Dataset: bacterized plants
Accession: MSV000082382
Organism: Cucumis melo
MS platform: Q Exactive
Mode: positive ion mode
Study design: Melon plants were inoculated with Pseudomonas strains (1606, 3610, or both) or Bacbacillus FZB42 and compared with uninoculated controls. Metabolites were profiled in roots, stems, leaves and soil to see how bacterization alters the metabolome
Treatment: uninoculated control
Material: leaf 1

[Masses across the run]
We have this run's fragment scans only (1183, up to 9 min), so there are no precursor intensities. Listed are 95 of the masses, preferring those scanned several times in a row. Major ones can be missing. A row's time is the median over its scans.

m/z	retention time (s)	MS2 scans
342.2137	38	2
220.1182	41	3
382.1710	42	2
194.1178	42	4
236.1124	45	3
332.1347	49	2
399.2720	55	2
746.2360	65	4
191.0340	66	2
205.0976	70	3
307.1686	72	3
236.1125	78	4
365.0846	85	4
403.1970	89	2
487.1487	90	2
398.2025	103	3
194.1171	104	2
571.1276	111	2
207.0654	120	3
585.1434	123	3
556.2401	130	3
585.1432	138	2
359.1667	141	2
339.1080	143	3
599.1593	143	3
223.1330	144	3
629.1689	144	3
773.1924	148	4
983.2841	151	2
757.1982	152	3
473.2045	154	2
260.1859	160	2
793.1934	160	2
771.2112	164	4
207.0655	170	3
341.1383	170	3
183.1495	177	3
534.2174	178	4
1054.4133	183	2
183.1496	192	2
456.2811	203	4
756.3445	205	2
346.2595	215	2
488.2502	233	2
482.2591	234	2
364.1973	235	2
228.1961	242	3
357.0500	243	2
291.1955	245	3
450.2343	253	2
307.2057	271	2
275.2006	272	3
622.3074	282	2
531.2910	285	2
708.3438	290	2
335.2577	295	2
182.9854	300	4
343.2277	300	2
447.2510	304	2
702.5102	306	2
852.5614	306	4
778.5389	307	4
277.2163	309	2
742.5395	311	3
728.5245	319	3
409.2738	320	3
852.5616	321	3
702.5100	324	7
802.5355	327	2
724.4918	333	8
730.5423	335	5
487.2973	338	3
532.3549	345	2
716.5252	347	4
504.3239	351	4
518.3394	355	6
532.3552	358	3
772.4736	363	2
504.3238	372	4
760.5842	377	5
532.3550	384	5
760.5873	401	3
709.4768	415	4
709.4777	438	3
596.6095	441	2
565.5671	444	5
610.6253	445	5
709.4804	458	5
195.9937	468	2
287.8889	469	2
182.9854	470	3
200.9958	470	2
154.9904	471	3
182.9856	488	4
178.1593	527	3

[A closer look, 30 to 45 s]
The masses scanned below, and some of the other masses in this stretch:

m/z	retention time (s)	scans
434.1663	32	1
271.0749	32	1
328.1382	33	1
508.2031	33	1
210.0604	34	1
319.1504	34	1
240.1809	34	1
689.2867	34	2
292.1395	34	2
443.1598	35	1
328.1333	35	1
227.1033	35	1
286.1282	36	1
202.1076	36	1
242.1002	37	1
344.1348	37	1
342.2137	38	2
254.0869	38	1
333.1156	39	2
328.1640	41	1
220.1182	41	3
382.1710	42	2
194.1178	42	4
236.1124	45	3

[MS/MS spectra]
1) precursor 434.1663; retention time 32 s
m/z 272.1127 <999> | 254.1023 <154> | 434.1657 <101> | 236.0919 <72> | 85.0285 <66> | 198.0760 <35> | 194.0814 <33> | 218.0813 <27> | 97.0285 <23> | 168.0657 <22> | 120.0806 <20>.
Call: Tentative composition C18H28NO11+.

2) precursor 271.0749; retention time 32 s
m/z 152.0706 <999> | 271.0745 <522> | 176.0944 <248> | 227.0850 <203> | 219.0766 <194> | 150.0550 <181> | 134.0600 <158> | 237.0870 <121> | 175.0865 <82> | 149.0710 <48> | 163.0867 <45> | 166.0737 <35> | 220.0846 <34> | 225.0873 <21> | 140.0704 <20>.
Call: Assigned product ions: 227.0850 C10H15N2O2S+, 152.0706 C8H10NO2+. [M+H]+ of C11H14N2O4S; best candidate, uncertain: Cc1ncc(CO)c(C2NC(C(=O)O)CS2)c1O.
Candidates for C11H14N2O4S [M+H]+, with the chance of each:
- Cc1ncc(CO)c(C2NC(C(=O)O)CS2)c1O, p=0.55
- Cc1ncc(CO)c(C=NC(CS)C(=O)O)c1O (in silico), p=0.07
- something else, p=0.38

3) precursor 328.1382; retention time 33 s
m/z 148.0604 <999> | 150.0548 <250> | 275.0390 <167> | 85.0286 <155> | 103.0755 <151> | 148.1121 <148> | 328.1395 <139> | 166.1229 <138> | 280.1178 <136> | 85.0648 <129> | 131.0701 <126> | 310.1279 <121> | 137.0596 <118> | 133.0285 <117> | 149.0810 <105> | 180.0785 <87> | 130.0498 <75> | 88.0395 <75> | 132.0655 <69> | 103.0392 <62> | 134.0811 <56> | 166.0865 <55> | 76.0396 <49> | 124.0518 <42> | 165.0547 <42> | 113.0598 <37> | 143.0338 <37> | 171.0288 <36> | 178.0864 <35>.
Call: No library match. Candidate ion formulas, none certain: C15H22NO7+ 0.76. The first would be C15H21NO7 as [M+H]+. Losses from the precursor: H2O to 310.1279. Low-mass fragments fit 166.1229 C10H16NO+, 148.1121 C10H14N+, 103.0755 C5H11O2+, 85.0648 C5H9O+, 85.0286 C4H5O2+.

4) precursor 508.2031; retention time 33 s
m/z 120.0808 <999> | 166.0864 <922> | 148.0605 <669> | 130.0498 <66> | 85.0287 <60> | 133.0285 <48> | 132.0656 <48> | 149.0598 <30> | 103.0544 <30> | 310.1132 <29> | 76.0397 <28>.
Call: Formula only (level 4): ion C21H34NO13+; adduct uncertain.

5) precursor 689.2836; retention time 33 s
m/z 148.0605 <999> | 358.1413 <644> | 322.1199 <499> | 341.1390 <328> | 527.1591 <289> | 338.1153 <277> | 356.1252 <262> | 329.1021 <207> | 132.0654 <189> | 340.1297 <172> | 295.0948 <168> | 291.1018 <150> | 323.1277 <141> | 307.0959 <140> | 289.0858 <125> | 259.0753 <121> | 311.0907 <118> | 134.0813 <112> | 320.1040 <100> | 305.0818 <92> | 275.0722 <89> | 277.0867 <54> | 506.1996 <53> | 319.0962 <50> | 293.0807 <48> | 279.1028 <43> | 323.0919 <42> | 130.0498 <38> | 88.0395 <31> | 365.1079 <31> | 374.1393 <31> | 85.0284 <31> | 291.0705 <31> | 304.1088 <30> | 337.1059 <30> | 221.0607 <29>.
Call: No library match. No formula scored well. Low-mass fragments fit 134.0813 C5H12NO3+, 132.0654 C5H10NO3+.

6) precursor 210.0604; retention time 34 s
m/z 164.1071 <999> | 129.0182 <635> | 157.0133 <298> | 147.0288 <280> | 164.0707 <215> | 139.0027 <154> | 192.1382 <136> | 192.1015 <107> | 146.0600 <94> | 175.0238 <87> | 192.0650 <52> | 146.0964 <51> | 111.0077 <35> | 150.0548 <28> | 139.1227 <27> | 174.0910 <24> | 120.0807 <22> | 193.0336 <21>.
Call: Composition C6H12NO7+; not identified further. This scan alone may not settle the call.

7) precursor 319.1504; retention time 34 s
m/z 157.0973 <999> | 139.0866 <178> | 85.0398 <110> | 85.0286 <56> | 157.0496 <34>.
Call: Tentative composition C13H23N2O7+.

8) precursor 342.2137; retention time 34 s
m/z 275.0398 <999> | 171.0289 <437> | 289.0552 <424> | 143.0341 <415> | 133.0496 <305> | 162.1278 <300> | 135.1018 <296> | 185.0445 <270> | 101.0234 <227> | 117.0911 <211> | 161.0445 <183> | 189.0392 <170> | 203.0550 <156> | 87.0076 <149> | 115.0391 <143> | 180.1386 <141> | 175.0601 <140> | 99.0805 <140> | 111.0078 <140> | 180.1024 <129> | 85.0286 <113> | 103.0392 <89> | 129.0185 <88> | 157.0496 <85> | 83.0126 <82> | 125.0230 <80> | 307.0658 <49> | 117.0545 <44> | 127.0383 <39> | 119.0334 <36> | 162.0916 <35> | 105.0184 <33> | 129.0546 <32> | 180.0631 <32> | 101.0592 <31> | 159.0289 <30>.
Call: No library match. No formula scored well. Low-mass fragments fit 162.1278 C11H16N+, 135.1018 C6H15O3+, 117.0911 C6H13O2+, 101.0234 C4H5O3+, 87.0076 C3H3O3+.

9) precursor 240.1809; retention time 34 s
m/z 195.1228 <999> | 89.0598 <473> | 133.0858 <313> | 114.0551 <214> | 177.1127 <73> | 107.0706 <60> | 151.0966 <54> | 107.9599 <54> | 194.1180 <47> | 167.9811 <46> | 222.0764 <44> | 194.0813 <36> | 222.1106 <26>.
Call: Composition C10H26NO5+; not identified further.

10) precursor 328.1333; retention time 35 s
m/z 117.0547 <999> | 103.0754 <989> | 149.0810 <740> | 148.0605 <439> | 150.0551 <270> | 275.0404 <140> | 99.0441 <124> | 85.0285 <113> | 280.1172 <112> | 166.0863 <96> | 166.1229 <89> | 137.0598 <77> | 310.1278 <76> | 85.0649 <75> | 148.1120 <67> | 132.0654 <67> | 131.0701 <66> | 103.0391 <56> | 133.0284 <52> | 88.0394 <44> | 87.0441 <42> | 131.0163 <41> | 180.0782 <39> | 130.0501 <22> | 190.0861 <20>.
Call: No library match. Candidate ion formulas, none certain: C14H22N3O4S+ 0.32. Low-mass fragments fit 166.1229 C10H16NO+, 117.0547 C5H9O3+, 103.0754 C5H11O2+, 99.0441 C5H7O2+, 85.0285 C4H5O2+.

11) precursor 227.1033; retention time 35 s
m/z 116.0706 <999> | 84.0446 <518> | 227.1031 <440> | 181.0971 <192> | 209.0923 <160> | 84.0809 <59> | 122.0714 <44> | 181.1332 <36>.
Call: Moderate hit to PyroGlu-Pro, O=C1CCC(C(=O)N2CCCC2C(=O)O)N1; C10H14N2O4 as [M+H]+. The formula is firmer than the structure.

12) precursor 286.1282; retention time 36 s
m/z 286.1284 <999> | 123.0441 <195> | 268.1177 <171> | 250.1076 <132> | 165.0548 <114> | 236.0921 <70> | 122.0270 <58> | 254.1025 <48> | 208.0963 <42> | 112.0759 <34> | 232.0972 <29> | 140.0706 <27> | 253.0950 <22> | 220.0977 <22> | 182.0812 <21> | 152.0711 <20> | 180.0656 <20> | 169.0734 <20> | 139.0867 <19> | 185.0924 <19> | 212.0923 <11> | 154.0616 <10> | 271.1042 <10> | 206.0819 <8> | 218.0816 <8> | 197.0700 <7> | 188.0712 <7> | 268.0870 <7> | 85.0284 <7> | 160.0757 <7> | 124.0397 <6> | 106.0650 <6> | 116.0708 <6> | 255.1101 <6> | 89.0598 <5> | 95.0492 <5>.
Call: Assigned ions: 268.1177 C13H18NO5+, 250.1076 C13H16NO4+, 165.0548 C9H9O3+, 123.0441 C7H7O2+. Likely formula C13H19NO6 ([M+H]+, ion C13H20NO6+).

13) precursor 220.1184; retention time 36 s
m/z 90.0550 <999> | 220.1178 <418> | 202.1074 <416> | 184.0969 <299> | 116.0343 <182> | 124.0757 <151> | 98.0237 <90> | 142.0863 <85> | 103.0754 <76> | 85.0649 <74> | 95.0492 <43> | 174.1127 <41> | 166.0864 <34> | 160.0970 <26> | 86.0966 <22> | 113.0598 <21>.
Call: Putatively pantothenic acid (C9H17NO5, [M+H]+): OC(C(=O)NCCC(=O)O)C(C)(C)CO

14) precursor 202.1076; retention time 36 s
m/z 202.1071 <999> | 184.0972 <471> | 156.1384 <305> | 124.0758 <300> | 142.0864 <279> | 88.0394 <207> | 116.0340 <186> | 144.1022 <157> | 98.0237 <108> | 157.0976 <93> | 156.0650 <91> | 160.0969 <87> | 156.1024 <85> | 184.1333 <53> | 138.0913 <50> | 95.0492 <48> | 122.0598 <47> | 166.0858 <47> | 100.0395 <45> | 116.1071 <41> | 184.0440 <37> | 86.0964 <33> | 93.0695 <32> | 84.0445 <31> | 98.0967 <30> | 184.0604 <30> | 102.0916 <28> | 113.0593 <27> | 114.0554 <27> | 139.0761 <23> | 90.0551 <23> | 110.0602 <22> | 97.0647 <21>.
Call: Assigned ions: 184.0972 C9H14NO3+, 144.1022 C7H14NO2+, 142.0864 C7H12NO2+, 124.0758 C7H10NO+, 116.0340 C4H6NO3+, 88.0394 C3H6NO2+. Composition C9H16NO4+; not identified further.

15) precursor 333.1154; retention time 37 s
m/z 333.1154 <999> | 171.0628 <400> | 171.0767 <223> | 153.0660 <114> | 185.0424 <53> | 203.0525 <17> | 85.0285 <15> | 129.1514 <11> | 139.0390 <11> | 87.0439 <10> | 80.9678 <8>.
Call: Likely formula C12H22O9 ([M+Na]+, ion C12H22NaO9+). This scan alone may not settle the call.

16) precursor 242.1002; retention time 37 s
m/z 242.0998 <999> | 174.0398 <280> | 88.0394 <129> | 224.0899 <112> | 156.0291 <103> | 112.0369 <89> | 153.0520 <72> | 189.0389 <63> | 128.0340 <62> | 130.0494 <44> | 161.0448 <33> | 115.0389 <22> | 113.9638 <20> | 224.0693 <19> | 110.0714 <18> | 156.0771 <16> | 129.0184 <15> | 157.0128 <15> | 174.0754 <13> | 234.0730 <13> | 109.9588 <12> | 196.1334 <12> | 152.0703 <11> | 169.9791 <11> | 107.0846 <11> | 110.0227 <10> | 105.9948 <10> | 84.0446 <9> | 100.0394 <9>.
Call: Appears at about the same time as scan 13, and the two masses fit one molecule, C9H17NO5, as [M+H]+ there and [M+Na]+ here. The ion is then C9H17NNaO5+.

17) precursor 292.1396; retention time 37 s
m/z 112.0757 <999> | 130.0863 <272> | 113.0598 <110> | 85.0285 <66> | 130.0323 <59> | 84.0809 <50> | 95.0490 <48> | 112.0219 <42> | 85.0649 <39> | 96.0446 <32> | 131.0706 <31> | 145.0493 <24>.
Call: Likely formula C12H21NO7 ([M+H]+, ion C12H22NO7+).

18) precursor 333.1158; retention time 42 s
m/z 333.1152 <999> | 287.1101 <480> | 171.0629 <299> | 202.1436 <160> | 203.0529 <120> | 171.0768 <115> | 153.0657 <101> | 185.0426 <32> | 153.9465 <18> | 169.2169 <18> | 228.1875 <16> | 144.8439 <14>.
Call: Likely formula C12H22O9 ([M+Na]+, ion C12H22NaO9+).

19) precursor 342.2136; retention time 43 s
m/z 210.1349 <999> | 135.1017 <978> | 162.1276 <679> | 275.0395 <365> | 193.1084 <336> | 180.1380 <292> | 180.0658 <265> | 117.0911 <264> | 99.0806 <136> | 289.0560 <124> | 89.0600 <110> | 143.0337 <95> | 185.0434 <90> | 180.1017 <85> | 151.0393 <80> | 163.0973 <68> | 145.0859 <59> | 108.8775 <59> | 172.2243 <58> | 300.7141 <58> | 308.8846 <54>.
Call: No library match. No formula scored well. Low-mass fragments fit 162.1276 C11H16N+, 135.1017 C6H15O3+, 117.0911 C6H13O2+, 99.0806 C6H11O+, 89.0600 C4H9O2+.

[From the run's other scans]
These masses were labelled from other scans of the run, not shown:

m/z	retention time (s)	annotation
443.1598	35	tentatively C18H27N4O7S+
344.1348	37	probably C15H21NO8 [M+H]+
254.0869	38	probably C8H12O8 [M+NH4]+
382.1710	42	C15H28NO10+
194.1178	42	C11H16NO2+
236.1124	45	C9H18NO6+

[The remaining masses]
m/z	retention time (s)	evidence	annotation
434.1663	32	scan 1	tentatively C18H28NO11+
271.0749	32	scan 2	tentatively Cc1ncc(CO)c(C2NC(C(=O)O)CS2)c1O, C11H14N2O4S [M+H]+
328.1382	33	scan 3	unlabelled
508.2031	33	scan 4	C21H34NO13+
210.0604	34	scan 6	probably C6H12NO7+
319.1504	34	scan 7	tentatively C13H23N2O7+
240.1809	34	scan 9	C10H26NO5+
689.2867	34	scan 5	unlabelled
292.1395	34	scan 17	probably C12H21NO7 [M+H]+
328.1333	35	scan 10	unlabelled
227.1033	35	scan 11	tentatively PyroGlu-Pro or an isomer, C10H14N2O4 [M+H]+
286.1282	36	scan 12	probably C13H19NO6 [M+H]+
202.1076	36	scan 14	C9H16NO4+
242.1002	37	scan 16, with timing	probably [M+Na]+ of the molecule that gives 220.1182 (putatively pantothenic acid)
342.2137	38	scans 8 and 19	unlabelled
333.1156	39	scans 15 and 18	probably C12H22O9 [M+Na]+
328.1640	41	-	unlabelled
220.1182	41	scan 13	putatively pantothenic acid, C9H17NO5 [M+H]+

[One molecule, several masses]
- At 41 s, 2 masses probably come from one molecule, putatively pantothenic acid (C9H17NO5): 220.1182 [M+H]+ and 242.1002 [M+Na]+.